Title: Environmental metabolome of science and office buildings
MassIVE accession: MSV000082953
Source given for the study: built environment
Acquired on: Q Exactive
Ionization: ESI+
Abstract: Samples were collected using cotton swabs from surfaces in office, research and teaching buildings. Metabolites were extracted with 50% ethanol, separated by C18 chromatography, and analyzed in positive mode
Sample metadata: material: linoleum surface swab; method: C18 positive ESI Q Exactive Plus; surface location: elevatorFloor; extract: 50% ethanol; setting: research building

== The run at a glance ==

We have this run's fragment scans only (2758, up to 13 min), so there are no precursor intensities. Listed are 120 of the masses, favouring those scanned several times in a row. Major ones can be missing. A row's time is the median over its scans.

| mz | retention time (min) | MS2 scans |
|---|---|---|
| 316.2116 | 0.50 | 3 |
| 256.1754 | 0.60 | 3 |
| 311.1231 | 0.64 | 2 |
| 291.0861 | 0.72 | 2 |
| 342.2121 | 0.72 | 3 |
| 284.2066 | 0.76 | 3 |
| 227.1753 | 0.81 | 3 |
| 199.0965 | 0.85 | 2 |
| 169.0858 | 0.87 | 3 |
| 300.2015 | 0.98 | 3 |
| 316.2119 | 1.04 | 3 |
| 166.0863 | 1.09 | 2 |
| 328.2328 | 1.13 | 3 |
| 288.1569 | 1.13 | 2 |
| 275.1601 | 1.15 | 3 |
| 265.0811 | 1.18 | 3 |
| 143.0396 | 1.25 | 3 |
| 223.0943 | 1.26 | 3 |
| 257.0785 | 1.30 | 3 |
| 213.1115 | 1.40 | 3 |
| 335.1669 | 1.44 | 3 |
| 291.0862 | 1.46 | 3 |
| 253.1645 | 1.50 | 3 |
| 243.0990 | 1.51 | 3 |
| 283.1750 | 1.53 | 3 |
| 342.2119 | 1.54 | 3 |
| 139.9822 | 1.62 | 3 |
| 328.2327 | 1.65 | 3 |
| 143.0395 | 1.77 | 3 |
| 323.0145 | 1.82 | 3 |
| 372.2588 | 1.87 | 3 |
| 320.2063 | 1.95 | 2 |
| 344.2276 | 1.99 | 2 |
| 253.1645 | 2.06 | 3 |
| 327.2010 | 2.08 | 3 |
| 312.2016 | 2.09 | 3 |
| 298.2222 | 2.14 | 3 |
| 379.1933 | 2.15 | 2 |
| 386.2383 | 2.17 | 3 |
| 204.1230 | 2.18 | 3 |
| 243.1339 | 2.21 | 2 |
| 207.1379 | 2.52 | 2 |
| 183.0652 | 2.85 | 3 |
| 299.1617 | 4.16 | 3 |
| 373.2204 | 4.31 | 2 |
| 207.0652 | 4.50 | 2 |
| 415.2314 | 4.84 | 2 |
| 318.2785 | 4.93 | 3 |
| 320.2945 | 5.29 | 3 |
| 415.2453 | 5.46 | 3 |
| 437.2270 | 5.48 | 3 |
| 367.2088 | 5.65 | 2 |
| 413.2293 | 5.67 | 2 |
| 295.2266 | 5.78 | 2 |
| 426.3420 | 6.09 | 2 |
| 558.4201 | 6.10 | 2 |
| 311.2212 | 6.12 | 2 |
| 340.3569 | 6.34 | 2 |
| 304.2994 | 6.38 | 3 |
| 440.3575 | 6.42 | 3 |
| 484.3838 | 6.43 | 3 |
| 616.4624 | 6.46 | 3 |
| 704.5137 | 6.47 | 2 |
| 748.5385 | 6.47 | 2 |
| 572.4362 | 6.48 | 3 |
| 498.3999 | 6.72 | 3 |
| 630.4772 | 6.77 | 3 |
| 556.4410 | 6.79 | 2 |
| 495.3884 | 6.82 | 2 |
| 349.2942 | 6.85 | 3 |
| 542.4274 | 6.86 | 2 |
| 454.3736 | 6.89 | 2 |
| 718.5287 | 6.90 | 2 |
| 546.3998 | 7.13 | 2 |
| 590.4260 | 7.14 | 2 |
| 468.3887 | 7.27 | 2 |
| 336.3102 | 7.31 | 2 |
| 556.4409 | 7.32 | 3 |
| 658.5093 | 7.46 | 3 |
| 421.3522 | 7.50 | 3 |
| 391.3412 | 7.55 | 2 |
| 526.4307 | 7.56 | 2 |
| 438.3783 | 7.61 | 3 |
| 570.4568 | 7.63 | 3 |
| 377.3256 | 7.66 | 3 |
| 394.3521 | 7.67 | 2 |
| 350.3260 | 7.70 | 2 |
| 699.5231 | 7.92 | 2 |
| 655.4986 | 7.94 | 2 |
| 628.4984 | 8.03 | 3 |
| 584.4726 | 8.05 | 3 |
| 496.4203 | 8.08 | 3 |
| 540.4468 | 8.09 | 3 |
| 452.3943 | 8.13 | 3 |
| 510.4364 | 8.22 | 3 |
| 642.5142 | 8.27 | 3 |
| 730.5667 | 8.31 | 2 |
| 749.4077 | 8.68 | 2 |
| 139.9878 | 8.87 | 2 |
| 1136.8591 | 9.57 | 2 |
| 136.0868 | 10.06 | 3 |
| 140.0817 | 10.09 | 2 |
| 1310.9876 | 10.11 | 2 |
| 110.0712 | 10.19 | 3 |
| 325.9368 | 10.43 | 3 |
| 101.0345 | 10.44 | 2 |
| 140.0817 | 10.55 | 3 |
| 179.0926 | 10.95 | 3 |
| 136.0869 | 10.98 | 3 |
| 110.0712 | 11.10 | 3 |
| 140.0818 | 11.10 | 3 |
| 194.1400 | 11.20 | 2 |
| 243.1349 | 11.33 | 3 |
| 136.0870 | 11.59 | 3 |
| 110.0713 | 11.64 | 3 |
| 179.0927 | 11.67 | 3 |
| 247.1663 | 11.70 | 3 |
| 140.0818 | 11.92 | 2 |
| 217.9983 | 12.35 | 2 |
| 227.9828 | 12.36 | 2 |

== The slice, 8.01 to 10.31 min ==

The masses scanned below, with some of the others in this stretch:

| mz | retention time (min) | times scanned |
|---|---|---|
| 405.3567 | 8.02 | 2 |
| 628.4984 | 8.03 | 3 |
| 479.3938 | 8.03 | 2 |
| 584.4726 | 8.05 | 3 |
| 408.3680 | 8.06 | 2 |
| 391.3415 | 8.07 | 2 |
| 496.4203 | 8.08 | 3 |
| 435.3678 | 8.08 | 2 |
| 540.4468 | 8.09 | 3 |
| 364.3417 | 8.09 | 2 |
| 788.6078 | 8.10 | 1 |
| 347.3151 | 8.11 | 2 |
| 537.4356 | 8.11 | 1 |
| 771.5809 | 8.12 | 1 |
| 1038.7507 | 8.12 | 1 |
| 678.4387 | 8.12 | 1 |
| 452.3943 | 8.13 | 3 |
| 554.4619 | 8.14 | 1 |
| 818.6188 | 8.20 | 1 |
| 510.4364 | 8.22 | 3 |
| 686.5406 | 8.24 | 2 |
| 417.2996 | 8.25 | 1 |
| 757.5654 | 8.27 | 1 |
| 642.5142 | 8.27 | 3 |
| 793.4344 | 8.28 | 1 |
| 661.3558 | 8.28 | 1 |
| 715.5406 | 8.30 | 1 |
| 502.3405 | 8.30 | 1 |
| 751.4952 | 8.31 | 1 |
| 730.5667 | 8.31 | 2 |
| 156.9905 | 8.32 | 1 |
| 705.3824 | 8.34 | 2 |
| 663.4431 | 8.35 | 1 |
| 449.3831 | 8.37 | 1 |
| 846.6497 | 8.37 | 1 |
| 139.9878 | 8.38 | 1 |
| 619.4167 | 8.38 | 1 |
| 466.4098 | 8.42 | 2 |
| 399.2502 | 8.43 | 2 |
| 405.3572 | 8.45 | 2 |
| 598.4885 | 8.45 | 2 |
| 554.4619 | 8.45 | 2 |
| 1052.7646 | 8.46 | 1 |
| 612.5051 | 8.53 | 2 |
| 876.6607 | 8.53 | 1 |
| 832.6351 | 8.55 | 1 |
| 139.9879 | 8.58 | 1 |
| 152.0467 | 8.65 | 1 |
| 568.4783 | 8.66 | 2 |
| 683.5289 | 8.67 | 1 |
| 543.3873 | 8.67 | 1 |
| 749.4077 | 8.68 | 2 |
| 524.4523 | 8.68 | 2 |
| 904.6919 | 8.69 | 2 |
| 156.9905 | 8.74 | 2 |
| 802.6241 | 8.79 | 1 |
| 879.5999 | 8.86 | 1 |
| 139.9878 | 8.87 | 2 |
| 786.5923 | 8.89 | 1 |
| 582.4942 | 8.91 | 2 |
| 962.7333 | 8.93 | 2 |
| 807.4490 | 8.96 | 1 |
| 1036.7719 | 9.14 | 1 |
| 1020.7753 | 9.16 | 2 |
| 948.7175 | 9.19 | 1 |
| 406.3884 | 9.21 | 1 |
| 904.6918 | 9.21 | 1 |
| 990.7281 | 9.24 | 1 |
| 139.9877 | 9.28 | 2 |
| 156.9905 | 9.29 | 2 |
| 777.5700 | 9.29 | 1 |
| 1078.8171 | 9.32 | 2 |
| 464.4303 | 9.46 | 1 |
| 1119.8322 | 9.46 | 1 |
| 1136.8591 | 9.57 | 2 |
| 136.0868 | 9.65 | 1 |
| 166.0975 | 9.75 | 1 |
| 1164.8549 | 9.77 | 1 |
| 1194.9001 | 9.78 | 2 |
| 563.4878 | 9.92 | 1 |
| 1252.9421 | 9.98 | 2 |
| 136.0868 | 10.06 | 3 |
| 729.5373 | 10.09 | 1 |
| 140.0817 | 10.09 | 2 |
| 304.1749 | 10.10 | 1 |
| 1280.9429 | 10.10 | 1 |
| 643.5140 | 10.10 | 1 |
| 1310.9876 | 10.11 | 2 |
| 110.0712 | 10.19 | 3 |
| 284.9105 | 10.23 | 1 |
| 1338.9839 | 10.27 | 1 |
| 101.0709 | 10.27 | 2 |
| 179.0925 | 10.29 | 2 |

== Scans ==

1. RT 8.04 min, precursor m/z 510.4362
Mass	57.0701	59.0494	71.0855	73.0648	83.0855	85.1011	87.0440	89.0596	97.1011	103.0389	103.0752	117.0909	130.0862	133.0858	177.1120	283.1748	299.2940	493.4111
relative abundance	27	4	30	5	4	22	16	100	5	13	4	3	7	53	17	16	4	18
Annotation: Tentatively CCCCCCCCCCCCCCCOCCOCCOCCOCCOCCOCCO or a related isomer (C27H56O7, [M+NH4]+). Likely class: Organooxygen compounds.
Assigned peaks:
493.4111 C27H57O7+ (NH3 lost)
283.1748 C12H27O7+
103.0389 C4H7O3+
97.1011 C7H13+
87.0440 C4H7O2+
85.1011 C6H13+
83.0855 C6H11+
73.0648 C4H9O+
71.0855 C5H11+
59.0494 C3H7O+
57.0701 C4H9+
Ranked candidates for C27H56O7 [M+NH4]+:
36% CCCCCCCCCCCCCCCOCCOCCOCCOCCOCCOCCO
5% CCCCCCCCCCCCOCCOCCOCCOCCOCCOCCOC(C)C
59% not listed

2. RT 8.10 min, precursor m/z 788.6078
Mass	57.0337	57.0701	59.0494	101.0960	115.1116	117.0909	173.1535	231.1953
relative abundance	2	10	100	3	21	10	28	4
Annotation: Likely formula C40H82O13 ([M+NH4]+, ion C40H86NO13+). Likely class: Organooxygen compounds.
Assigned peaks:
173.1535 C10H21O2+
117.0909 C6H13O2+
115.1116 C7H15O+
59.0494 C3H7O+
57.0701 C4H9+
Ranked candidates for C40H82O13 [M+NH4]+:
40% CCCCOCC(C)OCC(C)OCC(C)OCC(C)OCC(C)OCC(C)OCC(C)OCC(C)OCC(C)OCC(C)OCC(C)OCC(C)O
26% CCCCOC(C)COC(C)COC(C)COC(C)COC(C)COC(C)COC(C)COC(C)COC(C)COC(C)COC(C)COC(C)CO
34% not listed

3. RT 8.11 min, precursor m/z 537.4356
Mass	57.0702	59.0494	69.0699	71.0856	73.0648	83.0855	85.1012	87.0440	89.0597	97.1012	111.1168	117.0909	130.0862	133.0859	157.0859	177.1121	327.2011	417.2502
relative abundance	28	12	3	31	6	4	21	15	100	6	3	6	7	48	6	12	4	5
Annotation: Likely formula C29H60O8 ([M+H]+, ion C29H61O8+). Likely class: Organooxygen compounds.
Assigned peaks:
157.0859 C8H13O3+
117.0909 C6H13O2+
97.1012 C7H13+
87.0440 C4H7O2+
85.1012 C6H13+
83.0855 C6H11+
73.0648 C4H9O+
71.0856 C5H11+
59.0494 C3H7O+
57.0702 C4H9+
Ranked candidates for C29H60O8 [M+H]+:
47% CCCCCCCCCCCCCCCOCCOCCOCCOCCOCCOCCOCCO
4% CC(C)CCCC(C)CCCC(C)CCOCCOCCOCCOCCOCCOCCOCCO
49% not listed

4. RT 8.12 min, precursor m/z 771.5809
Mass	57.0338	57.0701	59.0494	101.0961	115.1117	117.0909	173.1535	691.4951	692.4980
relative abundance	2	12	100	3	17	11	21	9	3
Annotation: Comes out with scan 2, and together they fit one molecule, C40H82O13, as [M+NH4]+ there and [M+H]+ here. The ion is then C40H83O13+.
Assigned peaks:
173.1535 C10H21O2+
117.0909 C6H13O2+
115.1117 C7H15O+
59.0494 C3H7O+
57.0701 C4H9+

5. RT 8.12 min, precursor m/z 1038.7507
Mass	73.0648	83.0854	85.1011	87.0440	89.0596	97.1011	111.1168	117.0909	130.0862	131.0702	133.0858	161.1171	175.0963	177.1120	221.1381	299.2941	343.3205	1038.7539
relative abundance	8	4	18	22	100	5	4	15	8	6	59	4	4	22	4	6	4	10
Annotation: Best ion formula, uncertain: C51H108NO19+.
Assigned peaks:
1038.7539 C51H108NO19+ precursor
299.2941 C19H39O2+
221.1381 C10H21O5+
177.1120 C8H17O4+
131.0702 C6H11O3+
117.0909 C6H13O2+
97.1011 C7H13+
89.0596 C4H9O2+
87.0440 C4H7O2+
85.1011 C6H13+
73.0648 C4H9O+
Ranked candidates for C51H104O19 [M+NH4]+:
19% CCCCCCCCCCCCCCCOCCOCCOCCOCCOCCOCCOCCOCCOCCOCCOCCOCCOCCOCCOCCOCCOCCOCCO
3% CCCCCCCCCCCCCOCC(C)OCC(C)OCCOCCOCCOCCOCCOCCOCCOCCOCCOCCOCCOCCOCCOCCOCCOCCO (in silico)
3% CCCCCCCCCCCCCOCCOCCOCCOCCOCCOCCOCCOCCOCCOCCOCCOCCOCCOCCOCCOCCOCCOCCOCC (in silico)
75% not listed

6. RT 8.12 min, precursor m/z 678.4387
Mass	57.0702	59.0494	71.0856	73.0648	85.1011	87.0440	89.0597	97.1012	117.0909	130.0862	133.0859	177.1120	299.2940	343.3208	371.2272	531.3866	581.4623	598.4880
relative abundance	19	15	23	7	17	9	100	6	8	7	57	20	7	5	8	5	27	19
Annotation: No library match. Candidate ion formulas, none certain: C32H65NNaO12+ 0.08. Fragments with one fitting formula: 130.0862 C6H12NO2+, 117.0909 C6H13O2+, 97.1012 C7H13+, 89.0597 C4H9O2+, 87.0440 C4H7O2+, 85.1011 C6H13+, 73.0648 C4H9O+, 71.0856 C5H11+, 59.0494 C3H7O+, 57.0702 C4H9+. Commonly read as 89.0597 (polyethylene glycol unit), though other structures fit.

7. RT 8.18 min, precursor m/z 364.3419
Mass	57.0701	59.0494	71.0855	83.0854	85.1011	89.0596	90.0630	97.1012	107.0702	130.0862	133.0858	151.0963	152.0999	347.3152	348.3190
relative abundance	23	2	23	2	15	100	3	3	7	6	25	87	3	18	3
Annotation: Tentatively 2-[2-(2-tetradecoxyethoxy)ethoxy]ethanol, CCCCCCCCCCCCCCOCCOCCOCCO or a related isomer (C20H42O4, [M+NH4]+). Likely class: Organooxygen compounds.
Assigned peaks:
347.3152 C20H43O4+ (NH3 lost)
151.0963 C6H15O4+
107.0702 C4H11O3+
85.1011 C6H13+
71.0855 C5H11+
57.0701 C4H9+

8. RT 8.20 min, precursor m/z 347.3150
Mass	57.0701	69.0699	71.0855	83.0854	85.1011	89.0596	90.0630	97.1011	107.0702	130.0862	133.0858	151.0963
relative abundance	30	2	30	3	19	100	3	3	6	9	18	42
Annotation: Elutes with scan 7, and the two masses fit one molecule, C20H42O4, as [M+NH4]+ there and [M+H]+ here. Likely 2-[2-(2-tetradecoxyethoxy)ethoxy]ethanol, CCCCCCCCCCCCCCOCCOCCOCCO or a close isomer (C20H42O4, [M+H]+). Likely class: Organooxygen compounds.
Assigned peaks:
151.0963 C6H15O4+ (C14H28 lost)
107.0702 C4H11O3+
85.1011 C6H13+
71.0855 C5H11+
57.0701 C4H9+

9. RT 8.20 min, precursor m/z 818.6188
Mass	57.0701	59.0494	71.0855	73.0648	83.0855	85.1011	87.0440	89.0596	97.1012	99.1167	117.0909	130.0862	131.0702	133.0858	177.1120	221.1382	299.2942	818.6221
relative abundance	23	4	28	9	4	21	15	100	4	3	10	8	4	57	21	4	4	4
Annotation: Tentatively CCCCCCCCCCCCCCCOCCOCCOCCOCCOCCOCCOCCOCCOCCOCCOCCOCCOCCO or a related isomer (C41H84O14, [M+NH4]+). Likely class: Organooxygen compounds.
Assigned peaks:
818.6221 C41H88NO14+ precursor
177.1120 C8H17O4+
131.0702 C6H11O3+
117.0909 C6H13O2+
97.1012 C7H13+
89.0596 C4H9O2+
87.0440 C4H7O2+
85.1011 C6H13+
73.0648 C4H9O+
71.0855 C5H11+
59.0494 C3H7O+
57.0701 C4H9+

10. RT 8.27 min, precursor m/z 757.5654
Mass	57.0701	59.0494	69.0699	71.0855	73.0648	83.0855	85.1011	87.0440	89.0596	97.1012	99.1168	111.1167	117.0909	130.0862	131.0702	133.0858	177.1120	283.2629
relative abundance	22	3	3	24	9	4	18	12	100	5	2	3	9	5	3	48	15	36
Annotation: Likely formula C39H80O13 ([M+H]+, ion C39H81O13+). Likely class: Organooxygen compounds.
Assigned peaks:
283.2629 C18H35O2+
177.1120 C8H17O4+
117.0909 C6H13O2+
97.1012 C7H13+
89.0596 C4H9O2+
87.0440 C4H7O2+
85.1011 C6H13+
73.0648 C4H9O+
71.0855 C5H11+
57.0701 C4H9+
Ranked candidates for C39H80O13 [M+H]+:
18% CCCCCCCCCCCCCCCOCCOCCOCCOCCOCCOCCOCCOCCOCCOCCOCCOCCO
6% CCCCCCCCCCCCOCCOCCOCCOCCOCCOCCOCCOCCOCCOCCOCCOCCOC(C)C
3% CCCCCCCCCCCCCOCC(C)OCC(C)OCCOCCOCCOCCOCCOCCOCCOCCOCCOCCO (in silico)
73% not listed

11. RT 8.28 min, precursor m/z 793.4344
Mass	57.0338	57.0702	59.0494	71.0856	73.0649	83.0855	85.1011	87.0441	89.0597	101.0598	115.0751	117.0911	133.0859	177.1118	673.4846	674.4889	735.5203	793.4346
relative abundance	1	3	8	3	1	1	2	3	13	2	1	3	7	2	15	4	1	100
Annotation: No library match. No formula scored well. Fragments with one fitting formula: 117.0911 C6H13O2+, 115.0751 C6H11O2+, 101.0598 C5H9O2+, 89.0597 C4H9O2+, 87.0441 C4H7O2+, 85.1011 C6H13+, 83.0855 C6H11+, 73.0649 C4H9O+, 71.0856 C5H11+, 59.0494 C3H7O+, 57.0702 C4H9+, 57.0338 C3H5O+. Commonly read as 89.0597 (polyethylene glycol unit), though other structures fit.

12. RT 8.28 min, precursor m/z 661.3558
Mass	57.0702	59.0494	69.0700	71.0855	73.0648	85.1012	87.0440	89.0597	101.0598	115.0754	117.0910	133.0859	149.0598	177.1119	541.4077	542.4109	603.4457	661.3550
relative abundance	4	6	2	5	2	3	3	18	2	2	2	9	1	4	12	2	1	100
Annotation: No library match. No formula scored well. Fragments with one fitting formula: 117.0910 C6H13O2+, 115.0754 C6H11O2+, 101.0598 C5H9O2+, 89.0597 C4H9O2+, 87.0440 C4H7O2+, 85.1012 C6H13+, 73.0648 C4H9O+, 71.0855 C5H11+, 69.0700 C5H9+, 59.0494 C3H7O+, 57.0702 C4H9+. Commonly read as 89.0597 (polyethylene glycol unit), though other structures fit.

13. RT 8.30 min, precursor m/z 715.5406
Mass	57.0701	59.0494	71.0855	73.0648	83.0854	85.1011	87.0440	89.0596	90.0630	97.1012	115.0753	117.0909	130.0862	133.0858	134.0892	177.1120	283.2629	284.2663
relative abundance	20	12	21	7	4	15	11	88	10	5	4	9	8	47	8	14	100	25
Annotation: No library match. No formula scored well. Fragments with one fitting formula: 130.0862 C6H12NO2+, 117.0909 C6H13O2+, 89.0596 C4H9O2+, 87.0440 C4H7O2+, 85.1011 C6H13+, 73.0648 C4H9O+, 71.0855 C5H11+, 59.0494 C3H7O+, 57.0701 C4H9+. Commonly read as 89.0596 (polyethylene glycol unit), though other structures fit.

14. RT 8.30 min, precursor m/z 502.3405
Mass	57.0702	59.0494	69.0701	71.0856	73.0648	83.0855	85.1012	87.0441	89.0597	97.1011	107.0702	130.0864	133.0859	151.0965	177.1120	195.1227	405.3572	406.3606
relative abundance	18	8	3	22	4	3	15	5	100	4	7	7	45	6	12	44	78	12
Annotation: Tentatively CCCCCCCCCCCCCCCOCCOCCOCCOCCOS(=O)(=O)O or a related isomer (C23H48O8S, [M+NH4]+). Likely class: Organic sulfuric acids and derivatives.
Assigned peaks:
405.3572 C23H49O5+ (H3NO3S lost)
195.1227 C8H19O5+
177.1120 C8H17O4+
151.0965 C6H15O4+
107.0702 C4H11O3+
89.0597 C4H9O2+
87.0441 C4H7O2+
85.1012 C6H13+
71.0856 C5H11+
59.0494 C3H7O+
57.0702 C4H9+

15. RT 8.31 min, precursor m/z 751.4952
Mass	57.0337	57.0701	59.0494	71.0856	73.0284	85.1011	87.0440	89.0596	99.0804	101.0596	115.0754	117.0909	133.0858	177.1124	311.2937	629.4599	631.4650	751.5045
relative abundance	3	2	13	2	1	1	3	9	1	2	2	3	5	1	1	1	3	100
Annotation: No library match. Candidate ion formulas, none certain: C37H71N2O13+ 0.14. Fragments with one fitting formula: 117.0909 C6H13O2+, 115.0754 C6H11O2+, 101.0596 C5H9O2+, 99.0804 C6H11O+, 89.0596 C4H9O2+, 87.0440 C4H7O2+, 85.1011 C6H13+, 73.0284 C3H5O2+, 71.0856 C5H11+, 59.0494 C3H7O+, 57.0701 C4H9+, 57.0337 C3H5O+. Commonly read as 89.0596 (polyethylene glycol unit), though other structures fit.

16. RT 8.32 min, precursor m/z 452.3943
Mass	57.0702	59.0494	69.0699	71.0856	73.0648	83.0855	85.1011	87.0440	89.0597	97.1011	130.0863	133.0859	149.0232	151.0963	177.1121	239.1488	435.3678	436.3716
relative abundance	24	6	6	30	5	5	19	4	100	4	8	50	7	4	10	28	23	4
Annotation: Tentatively CCCCCCCCCCCCCCOCCOCCOCCOCCOCCO or a related isomer (C24H50O6, [M+NH4]+). Likely class: Organooxygen compounds.
Assigned peaks:
435.3678 C24H51O6+ (NH3 lost)
239.1488 C10H23O6+
151.0963 C6H15O4+
97.1011 C7H13+
85.1011 C6H13+
83.0855 C6H11+
73.0648 C4H9O+
71.0856 C5H11+
69.0699 C5H9+
59.0494 C3H7O+
57.0702 C4H9+

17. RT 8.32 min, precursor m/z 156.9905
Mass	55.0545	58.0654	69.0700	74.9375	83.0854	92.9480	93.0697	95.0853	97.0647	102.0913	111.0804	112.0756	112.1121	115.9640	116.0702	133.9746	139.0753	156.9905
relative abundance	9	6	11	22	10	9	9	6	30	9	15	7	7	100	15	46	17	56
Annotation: Reads as inorganic or metal-containing ion. This scan alone may not settle the call.

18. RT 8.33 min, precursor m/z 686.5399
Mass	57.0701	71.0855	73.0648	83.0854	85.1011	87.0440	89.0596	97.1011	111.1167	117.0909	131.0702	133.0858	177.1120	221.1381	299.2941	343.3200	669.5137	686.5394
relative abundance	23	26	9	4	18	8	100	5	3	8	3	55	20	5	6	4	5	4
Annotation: Tentatively CCCCCCCCCCCCCCCOCCOCCOCCOCCOCCOCCOCCOCCOCCOCCO or a related isomer (C35H72O11, [M+NH4]+). Likely class: Organooxygen compounds.
Assigned peaks:
686.5394 C35H76NO11+ precursor
669.5137 C35H73O11+ (NH3 lost)
299.2941 C19H39O2+
221.1381 C10H21O5+
177.1120 C8H17O4+
117.0909 C6H13O2+
97.1011 C7H13+
89.0596 C4H9O2+
87.0440 C4H7O2+
85.1011 C6H13+
83.0854 C6H11+
73.0648 C4H9O+
71.0855 C5H11+
57.0701 C4H9+
Ranked candidates for C35H72O11 [M+NH4]+:
40% CCCCCCCCCCCCCCCOCCOCCOCCOCCOCCOCCOCCOCCOCCOCCO
60% not listed

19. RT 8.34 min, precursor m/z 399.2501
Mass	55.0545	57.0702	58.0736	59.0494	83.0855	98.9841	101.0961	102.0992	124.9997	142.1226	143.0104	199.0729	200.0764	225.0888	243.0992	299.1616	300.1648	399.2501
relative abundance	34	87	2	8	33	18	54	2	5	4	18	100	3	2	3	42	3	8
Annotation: [M+H]+ of C18H39O7P, probably Tri(butoxyethyl)phosphate, CCCCOCCOP(=O)(OCCOCCCC)OCCOCCCC. Likely class: Organic phosphoric acids and derivatives.
Assigned peaks:
399.2501 C18H40O7P+ precursor
299.1616 C12H28O6P+ (*OP(=O)(OCCOCCCC)OCCOCCCC)
199.0729 C6H16O5P+
143.0104 C2H8O5P+
124.9997 C2H6O4P+
101.0961 C6H13O+ (*CCOCCCC)
98.9841 H4O4P+
83.0855 C6H11+
59.0494 C3H7O+
57.0702 C4H9+ (*CCCC)
55.0545 C4H7+
Ranked candidates for C18H39O7P [M+H]+:
80% Tri(butoxyethyl)phosphate, CCCCOCCOP(=O)(OCCOCCCC)OCCOCCCC
20% not listed

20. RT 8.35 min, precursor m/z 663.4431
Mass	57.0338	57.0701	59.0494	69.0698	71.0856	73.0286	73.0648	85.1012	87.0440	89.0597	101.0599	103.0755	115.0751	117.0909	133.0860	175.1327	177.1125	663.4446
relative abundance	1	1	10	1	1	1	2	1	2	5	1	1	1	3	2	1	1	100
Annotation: Best ion formula, uncertain: C33H68KO10+. Another ion of the same compound would help confirm this.
Assigned peaks:
663.4446 C33H68KO10+ precursor
177.1125 C8H17O4+
175.1327 C9H19O3+
117.0909 C6H13O2+
115.0751 C6H11O2+
103.0755 C5H11O2+
101.0599 C5H9O2+
89.0597 C4H9O2+
87.0440 C4H7O2+
85.1012 C6H13+
73.0648 C4H9O+
73.0286 C3H5O2+
71.0856 C5H11+
69.0698 C5H9+
59.0494 C3H7O+
57.0701 C4H9+
57.0338 C3H5O+

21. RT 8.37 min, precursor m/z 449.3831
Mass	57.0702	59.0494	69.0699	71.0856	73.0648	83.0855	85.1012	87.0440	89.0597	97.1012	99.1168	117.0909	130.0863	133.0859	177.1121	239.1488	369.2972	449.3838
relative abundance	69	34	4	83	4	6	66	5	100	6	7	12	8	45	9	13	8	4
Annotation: Tentatively CCCCCCCCCCCCCCCOCCOCCOCCOCCOCCO or a related isomer (C25H52O6, [M+H]+). Likely class: Organooxygen compounds.
Assigned peaks:
449.3838 C25H53O6+ precursor
239.1488 C10H23O6+
117.0909 C6H13O2+
99.1168 C7H15+
97.1012 C7H13+
87.0440 C4H7O2+
85.1012 C6H13+
83.0855 C6H11+
73.0648 C4H9O+
71.0856 C5H11+
69.0699 C5H9+
59.0494 C3H7O+
57.0702 C4H9+

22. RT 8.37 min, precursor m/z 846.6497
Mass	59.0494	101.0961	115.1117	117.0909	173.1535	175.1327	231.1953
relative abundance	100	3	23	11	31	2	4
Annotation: Likely formula C43H88O14 ([M+NH4]+, ion C43H92NO14+). Likely class: Organooxygen compounds. This scan alone may not settle the call.
Assigned peaks:
173.1535 C10H21O2+
117.0909 C6H13O2+
115.1117 C7H15O+
59.0494 C3H7O+
Ranked candidates for C43H88O14 [M+NH4]+:
10% CCCCCCCCCCCCOCC(C)OCC(C)OCC(C)OCC(C)OCC(C)OCCOCCOCCOCCOCCOCCOCCOCCO (in silico)
90% not listed

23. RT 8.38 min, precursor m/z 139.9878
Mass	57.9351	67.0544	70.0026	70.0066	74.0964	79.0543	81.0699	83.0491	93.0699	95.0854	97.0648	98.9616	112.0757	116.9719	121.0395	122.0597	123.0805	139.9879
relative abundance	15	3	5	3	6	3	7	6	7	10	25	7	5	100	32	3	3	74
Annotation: Reads as inorganic or metal-containing ion. This scan alone may not settle the call.

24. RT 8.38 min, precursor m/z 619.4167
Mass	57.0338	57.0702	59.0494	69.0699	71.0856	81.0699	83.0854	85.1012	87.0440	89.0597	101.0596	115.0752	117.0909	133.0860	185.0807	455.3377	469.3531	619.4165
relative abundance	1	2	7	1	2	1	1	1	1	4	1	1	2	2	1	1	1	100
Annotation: Best ion formula, uncertain: C31H64KO9+. Another ion of the same compound would help confirm this.
Assigned peaks:
619.4165 C31H64KO9+ precursor
185.0807 C9H13O4+
117.0909 C6H13O2+
115.0752 C6H11O2+
101.0596 C5H9O2+
87.0440 C4H7O2+
85.1012 C6H13+
83.0854 C6H11+
81.0699 C6H9+
71.0856 C5H11+
69.0699 C5H9+
59.0494 C3H7O+
57.0702 C4H9+
57.0338 C3H5O+

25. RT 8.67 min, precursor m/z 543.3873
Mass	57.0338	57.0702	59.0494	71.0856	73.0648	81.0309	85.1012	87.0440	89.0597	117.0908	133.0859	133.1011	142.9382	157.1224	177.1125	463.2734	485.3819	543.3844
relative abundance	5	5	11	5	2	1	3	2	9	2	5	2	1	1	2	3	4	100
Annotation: Likely formula C28H56O8 ([M+Na]+, ion C28H56NaO8+). This scan alone may not settle the call.
Assigned peaks:
543.3844 C28H56NaO8+ precursor
157.1224 C9H17O2+
117.0908 C6H13O2+
87.0440 C4H7O2+
85.1012 C6H13+
81.0309 C3H6NaO+
73.0648 C4H9O+
71.0856 C5H11+
59.0494 C3H7O+
57.0702 C4H9+
57.0338 C3H5O+

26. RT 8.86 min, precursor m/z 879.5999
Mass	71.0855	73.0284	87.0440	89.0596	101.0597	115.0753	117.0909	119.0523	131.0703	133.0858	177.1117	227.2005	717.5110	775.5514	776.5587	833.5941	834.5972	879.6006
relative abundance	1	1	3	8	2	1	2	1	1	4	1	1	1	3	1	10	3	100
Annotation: Likely formula C44H88O15 ([M+Na]+, ion C44H88NaO15+). Another ion of the same compound would help confirm this.
Assigned peaks:
879.6006 C44H88NaO15+ precursor
833.5941 C43H86NaO13+ (CH2O2 lost)
775.5514 C40H80NaO12+ (C4H8O3 lost)
717.5110 C37H74NaO11+ (C7H14O4 lost)
227.2005 C14H27O2+
177.1117 C8H17O4+
131.0703 C6H11O3+
117.0909 C6H13O2+
115.0753 C6H11O2+
101.0597 C5H9O2+
89.0596 C4H9O2+
87.0440 C4H7O2+
73.0284 C3H5O2+
71.0855 C5H11+

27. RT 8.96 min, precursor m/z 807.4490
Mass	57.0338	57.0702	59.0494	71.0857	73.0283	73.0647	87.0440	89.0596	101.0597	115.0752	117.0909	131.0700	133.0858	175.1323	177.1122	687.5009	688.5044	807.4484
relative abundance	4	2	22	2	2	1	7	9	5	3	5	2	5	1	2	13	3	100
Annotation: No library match. No formula scored well. Fragments with one fitting formula: 131.0700 C6H11O3+, 117.0909 C6H13O2+, 115.0752 C6H11O2+, 101.0597 C5H9O2+, 89.0596 C4H9O2+, 87.0440 C4H7O2+, 73.0647 C4H9O+, 73.0283 C3H5O2+, 71.0857 C5H11+, 59.0494 C3H7O+, 57.0702 C4H9+, 57.0338 C3H5O+. Commonly read as 89.0596 (polyethylene glycol unit), though other structures fit.

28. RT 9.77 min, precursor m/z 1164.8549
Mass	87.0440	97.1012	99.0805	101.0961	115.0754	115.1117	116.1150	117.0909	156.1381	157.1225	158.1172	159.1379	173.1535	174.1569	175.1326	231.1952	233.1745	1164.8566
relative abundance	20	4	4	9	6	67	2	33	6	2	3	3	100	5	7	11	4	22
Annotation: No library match. No formula scored well. Fragments with one fitting formula: 173.1535 C10H21O2+, 156.1381 C9H18NO+, 117.0909 C6H13O2+, 115.1117 C7H15O+, 115.0754 C6H11O2+, 101.0961 C6H13O+, 87.0440 C4H7O2+.

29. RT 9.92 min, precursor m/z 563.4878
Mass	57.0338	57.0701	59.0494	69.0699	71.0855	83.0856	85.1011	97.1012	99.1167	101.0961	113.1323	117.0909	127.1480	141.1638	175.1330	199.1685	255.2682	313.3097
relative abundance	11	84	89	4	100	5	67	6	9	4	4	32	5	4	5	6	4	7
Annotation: Best ion formula, uncertain: C32H67O7+. Another ion of the same compound would help confirm this.
Assigned peaks:
313.3097 C20H41O2+
255.2682 C17H35O+
199.1685 C12H23O2+
175.1330 C9H19O3+
141.1638 C10H21+
127.1480 C9H19+
117.0909 C6H13O2+
113.1323 C8H17+
101.0961 C6H13O+
99.1167 C7H15+
97.1012 C7H13+
85.1011 C6H13+
83.0856 C6H11+
71.0855 C5H11+
59.0494 C3H7O+
57.0701 C4H9+
57.0338 C3H5O+

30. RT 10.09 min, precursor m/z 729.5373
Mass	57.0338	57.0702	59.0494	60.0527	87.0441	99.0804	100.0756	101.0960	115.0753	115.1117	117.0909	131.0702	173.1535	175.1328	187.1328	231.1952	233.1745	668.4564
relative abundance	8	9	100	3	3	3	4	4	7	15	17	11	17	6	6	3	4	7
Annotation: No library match. Candidate ion formulas, none certain: C38H73N4O9+ 0.19. Fragments with one fitting formula: 173.1535 C10H21O2+, 131.0702 C6H11O3+, 117.0909 C6H13O2+, 115.1117 C7H15O+, 115.0753 C6H11O2+, 59.0494 C3H7O+, 57.0702 C4H9+, 57.0338 C3H5O+.

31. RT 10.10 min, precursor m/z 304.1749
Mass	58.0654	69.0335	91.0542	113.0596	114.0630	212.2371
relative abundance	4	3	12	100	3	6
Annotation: Tentatively C=C(C)C(=O)OCCOCCOCCOC(=O)C(=C)C or a related isomer (C14H22O6, [M+NH4]+). Likely class: Carboxylic acids and derivatives.
Assigned peaks:
113.0596 C6H9O2+ (C8H17NO4 lost)
91.0542 C7H7+
Ranked candidates for C14H22O6 [M+NH4]+:
44% C=C(C)C(=O)OCCOCCOCCOC(=O)C(=C)C
56% not listed

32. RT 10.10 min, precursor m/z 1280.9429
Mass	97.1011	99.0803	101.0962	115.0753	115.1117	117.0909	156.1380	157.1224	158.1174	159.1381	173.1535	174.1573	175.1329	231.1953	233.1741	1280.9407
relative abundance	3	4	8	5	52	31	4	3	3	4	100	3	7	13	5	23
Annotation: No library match. No formula scored well. Fragments with one fitting formula: 173.1535 C10H21O2+, 117.0909 C6H13O2+, 115.1117 C7H15O+, 115.0753 C6H11O2+, 101.0962 C6H13O+.

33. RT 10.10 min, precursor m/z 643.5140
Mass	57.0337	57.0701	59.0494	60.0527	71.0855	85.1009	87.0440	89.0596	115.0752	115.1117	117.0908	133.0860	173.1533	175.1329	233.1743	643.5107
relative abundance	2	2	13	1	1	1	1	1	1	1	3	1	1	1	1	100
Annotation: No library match. Candidate ion formulas, none certain: C37H71O8+ 0.86. Top candidate: [M+H]+ of C37H70O8. Under C37H71O8+: peaks explained: 233.1743 C12H25O4+, 175.1329 C9H19O3+, 173.1533 C10H21O2+, 117.0908 C6H13O2+, 115.1117 C7H15O+, 115.0752 C6H11O2+, 87.0440 C4H7O2+, 85.1009 C6H13+, 71.0855 C5H11+, 59.0494 C3H7O+, 57.0701 C4H9+, 57.0337 C3H5O+.

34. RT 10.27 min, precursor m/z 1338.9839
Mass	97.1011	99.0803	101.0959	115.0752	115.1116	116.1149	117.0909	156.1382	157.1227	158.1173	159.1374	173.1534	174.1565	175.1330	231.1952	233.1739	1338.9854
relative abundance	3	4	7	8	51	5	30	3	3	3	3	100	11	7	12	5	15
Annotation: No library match. No formula scored well. Fragments with one fitting formula: 173.1534 C10H21O2+, 117.0909 C6H13O2+, 115.1116 C7H15O+, 115.0752 C6H11O2+, 101.0959 C6H13O+.

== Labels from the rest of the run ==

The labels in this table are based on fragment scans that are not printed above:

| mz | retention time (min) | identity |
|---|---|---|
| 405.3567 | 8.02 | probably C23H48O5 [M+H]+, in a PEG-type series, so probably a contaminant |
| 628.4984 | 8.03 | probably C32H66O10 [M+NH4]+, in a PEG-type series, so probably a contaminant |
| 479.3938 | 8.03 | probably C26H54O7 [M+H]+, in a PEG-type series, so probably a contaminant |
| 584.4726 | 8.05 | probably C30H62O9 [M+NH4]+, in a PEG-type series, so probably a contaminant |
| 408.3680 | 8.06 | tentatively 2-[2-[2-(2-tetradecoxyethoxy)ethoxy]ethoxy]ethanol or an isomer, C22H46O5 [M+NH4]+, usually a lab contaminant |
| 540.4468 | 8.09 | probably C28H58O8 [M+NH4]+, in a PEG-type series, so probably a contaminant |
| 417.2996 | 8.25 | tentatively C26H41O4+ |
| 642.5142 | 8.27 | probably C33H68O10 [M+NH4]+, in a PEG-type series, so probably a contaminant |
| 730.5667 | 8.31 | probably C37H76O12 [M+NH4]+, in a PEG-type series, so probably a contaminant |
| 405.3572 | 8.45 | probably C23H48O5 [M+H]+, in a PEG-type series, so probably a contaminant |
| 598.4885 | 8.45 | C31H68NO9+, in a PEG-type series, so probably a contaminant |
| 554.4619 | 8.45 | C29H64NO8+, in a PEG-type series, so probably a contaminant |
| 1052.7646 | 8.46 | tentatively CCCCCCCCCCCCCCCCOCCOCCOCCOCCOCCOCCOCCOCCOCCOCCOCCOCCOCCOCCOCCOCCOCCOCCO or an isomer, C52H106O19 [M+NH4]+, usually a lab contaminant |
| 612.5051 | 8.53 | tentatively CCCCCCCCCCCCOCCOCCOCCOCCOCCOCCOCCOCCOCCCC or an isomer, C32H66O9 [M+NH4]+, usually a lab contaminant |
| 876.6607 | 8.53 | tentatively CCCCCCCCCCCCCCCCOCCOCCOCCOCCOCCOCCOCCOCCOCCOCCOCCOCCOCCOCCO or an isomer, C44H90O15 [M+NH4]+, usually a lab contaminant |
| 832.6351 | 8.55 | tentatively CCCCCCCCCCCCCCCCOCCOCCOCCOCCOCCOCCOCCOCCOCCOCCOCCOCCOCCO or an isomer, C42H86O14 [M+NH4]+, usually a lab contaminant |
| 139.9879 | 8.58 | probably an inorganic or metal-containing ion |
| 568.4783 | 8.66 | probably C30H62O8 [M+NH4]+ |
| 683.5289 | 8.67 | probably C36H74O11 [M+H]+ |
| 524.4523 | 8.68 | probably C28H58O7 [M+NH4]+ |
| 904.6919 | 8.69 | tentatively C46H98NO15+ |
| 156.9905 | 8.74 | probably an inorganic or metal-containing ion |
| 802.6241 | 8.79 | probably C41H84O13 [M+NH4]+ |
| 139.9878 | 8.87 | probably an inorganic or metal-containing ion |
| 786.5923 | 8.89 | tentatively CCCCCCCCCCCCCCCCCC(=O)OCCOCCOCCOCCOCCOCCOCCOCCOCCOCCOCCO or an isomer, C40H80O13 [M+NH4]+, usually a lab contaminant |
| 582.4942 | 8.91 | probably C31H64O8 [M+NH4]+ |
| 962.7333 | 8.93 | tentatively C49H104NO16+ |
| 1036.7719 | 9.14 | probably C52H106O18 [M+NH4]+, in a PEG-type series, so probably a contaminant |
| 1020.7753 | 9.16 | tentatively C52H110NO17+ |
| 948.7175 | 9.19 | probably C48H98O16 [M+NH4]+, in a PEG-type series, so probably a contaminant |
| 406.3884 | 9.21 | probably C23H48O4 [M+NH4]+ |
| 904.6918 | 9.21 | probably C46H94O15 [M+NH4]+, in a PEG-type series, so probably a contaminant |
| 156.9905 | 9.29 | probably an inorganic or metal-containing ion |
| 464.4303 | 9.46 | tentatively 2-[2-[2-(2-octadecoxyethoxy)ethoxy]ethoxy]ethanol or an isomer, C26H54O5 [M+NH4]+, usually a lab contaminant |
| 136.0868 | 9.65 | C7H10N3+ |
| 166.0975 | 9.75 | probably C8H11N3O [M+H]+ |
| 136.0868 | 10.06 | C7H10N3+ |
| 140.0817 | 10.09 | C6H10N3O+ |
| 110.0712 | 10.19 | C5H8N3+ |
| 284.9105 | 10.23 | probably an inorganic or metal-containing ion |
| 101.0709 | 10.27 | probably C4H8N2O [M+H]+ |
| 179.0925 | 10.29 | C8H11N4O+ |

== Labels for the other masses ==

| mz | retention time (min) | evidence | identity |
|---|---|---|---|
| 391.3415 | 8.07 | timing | probably [M+H]+ of the molecule that gives 408.3680 (C22H46O5), usually a lab contaminant |
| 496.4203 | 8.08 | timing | probably [M+NH4]+ of the molecule that gives 479.3938 (C26H54O7), in a PEG-type series, so probably a contaminant |
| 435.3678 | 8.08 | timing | probably [M+H]+ of the molecule that gives 452.3943 (tentatively CCCCCCCCCCCCCCOCCOCCOCCOCCOCCO or an isomer), usually a lab contaminant |
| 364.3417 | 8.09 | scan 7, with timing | probably [M+NH4]+ of the molecule that gives 347.3151 (likely 2-[2-(2-tetradecoxyethoxy)ethoxy]ethanol or an isomer), usually a lab contaminant |
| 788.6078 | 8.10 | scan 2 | probably C40H82O13 [M+NH4]+ |
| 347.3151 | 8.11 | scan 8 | likely 2-[2-(2-tetradecoxyethoxy)ethoxy]ethanol or an isomer, C20H42O4 [M+H]+, usually a lab contaminant |
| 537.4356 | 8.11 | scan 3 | probably C29H60O8 [M+H]+, in a PEG-type series, so probably a contaminant |
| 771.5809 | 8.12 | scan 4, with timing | probably [M+H]+ of the molecule that gives 788.6078 (C40H82O13) |
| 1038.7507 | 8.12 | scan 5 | tentatively C51H108NO19+ |
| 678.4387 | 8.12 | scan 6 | no label |
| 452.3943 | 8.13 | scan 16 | tentatively CCCCCCCCCCCCCCOCCOCCOCCOCCOCCO or an isomer, C24H50O6 [M+NH4]+, usually a lab contaminant |
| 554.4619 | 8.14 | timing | probably [M+NH4]+ of the molecule that gives 537.4356 (C29H60O8), in a PEG-type series, so probably a contaminant |
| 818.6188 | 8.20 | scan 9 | tentatively CCCCCCCCCCCCCCCOCCOCCOCCOCCOCCOCCOCCOCCOCCOCCOCCOCCOCCO or an isomer, C41H84O14 [M+NH4]+, usually a lab contaminant |
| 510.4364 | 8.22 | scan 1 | tentatively CCCCCCCCCCCCCCCOCCOCCOCCOCCOCCOCCO or an isomer, C27H56O7 [M+NH4]+, usually a lab contaminant |
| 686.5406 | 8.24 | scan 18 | tentatively CCCCCCCCCCCCCCCOCCOCCOCCOCCOCCOCCOCCOCCOCCOCCO or an isomer, C35H72O11 [M+NH4]+, usually a lab contaminant |
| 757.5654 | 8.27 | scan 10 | probably C39H80O13 [M+H]+ |
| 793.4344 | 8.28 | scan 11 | no label |
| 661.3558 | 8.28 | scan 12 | no label |
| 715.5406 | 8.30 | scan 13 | no label |
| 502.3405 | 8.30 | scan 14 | tentatively CCCCCCCCCCCCCCCOCCOCCOCCOCCOS(=O)(=O)O or an isomer, C23H48O8S [M+NH4]+, usually a lab contaminant |
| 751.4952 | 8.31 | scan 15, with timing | probably [M+K]+ of the molecule that gives 730.5667 (C37H76O12), in a PEG-type series, so probably a contaminant |
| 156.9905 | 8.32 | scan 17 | probably an inorganic or metal-containing ion |
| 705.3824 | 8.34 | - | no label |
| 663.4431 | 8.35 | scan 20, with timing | probably [M+K]+ of the molecule that gives 642.5142 (C33H68O10), in a PEG-type series, so probably a contaminant |
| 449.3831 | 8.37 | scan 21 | tentatively CCCCCCCCCCCCCCCOCCOCCOCCOCCOCCO or an isomer, C25H52O6 [M+H]+, usually a lab contaminant |
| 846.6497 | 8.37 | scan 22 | probably C43H88O14 [M+NH4]+ |
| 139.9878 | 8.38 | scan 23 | probably an inorganic or metal-containing ion |
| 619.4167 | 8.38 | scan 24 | tentatively C31H64KO9+ |
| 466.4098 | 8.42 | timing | probably [M+NH4]+ of the molecule that gives 449.3831 (tentatively CCCCCCCCCCCCCCCOCCOCCOCCOCCOCCO or an isomer), usually a lab contaminant |
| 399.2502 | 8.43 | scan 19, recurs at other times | likely Tri(butoxyethyl)phosphate, C18H39O7P [M+H]+, usually a lab contaminant (perhaps background, or a peak's tail) |
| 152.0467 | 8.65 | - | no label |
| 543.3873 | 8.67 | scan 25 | probably C28H56O8 [M+Na]+ |
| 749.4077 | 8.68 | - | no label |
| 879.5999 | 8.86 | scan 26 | probably C44H88O15 [M+Na]+ |
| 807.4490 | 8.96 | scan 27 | no label |
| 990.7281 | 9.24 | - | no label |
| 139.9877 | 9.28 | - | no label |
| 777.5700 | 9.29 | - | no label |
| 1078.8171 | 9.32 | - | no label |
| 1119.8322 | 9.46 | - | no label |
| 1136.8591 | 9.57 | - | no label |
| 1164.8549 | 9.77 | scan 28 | no label |
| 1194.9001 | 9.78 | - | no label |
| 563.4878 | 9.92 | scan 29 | tentatively C32H67O7+ |
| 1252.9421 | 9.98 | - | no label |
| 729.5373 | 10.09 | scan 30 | no label |
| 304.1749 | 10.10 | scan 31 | tentatively C=C(C)C(=O)OCCOCCOCCOC(=O)C(=C)C or an isomer, C14H22O6 [M+NH4]+, usually a lab contaminant |
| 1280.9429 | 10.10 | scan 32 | no label |
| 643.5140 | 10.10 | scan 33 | no label |
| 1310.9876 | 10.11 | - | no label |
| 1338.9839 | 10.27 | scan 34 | no label |

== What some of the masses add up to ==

- At 8.03 min, 2 masses probably come from one molecule, C26H54O7, in a PEG-type series, so probably a contaminant: 479.3938 [M+H]+ and 496.4203 [M+NH4]+.
- At 8.06 min, 2 masses probably come from one molecule, tentatively 2-[2-[2-(2-tetradecoxyethoxy)ethoxy]ethoxy]ethanol or an isomer (C22H46O5), usually a lab contaminant: 408.3680 [M+NH4]+ and 391.3415 [M+H]+.
- At 8.10 min, 2 masses probably come from one molecule, C40H82O13: 788.6078 [M+NH4]+ and 771.5809 [M+H]+.
- At 8.11 min, 2 masses probably come from one molecule, likely 2-[2-(2-tetradecoxyethoxy)ethoxy]ethanol or an isomer (C20H42O4), usually a lab contaminant: 347.3151 [M+H]+ and 364.3417 [M+NH4]+.
- At 8.11 min, 2 masses probably come from one molecule, C29H60O8, in a PEG-type series, so probably a contaminant: 537.4356 [M+H]+ and 554.4619 [M+NH4]+.
- At 8.13 min, 2 masses probably come from one molecule, tentatively CCCCCCCCCCCCCCOCCOCCOCCOCCOCCO or an isomer (C24H50O6), usually a lab contaminant: 452.3943 [M+NH4]+ and 435.3678 [M+H]+.
- At 8.27 min, 2 masses probably come from one molecule, C33H68O10, in a PEG-type series, so probably a contaminant: 642.5142 [M+NH4]+ and 663.4431 [M+K]+.
- At 8.31 min, 2 masses probably come from one molecule, C37H76O12, in a PEG-type series, so probably a contaminant: 730.5667 [M+NH4]+ and 751.4952 [M+K]+.
- At 8.37 min, 2 masses probably come from one molecule, tentatively CCCCCCCCCCCCCCCOCCOCCOCCOCCOCCO or an isomer (C25H52O6), usually a lab contaminant: 449.3831 [M+H]+ and 466.4098 [M+NH4]+.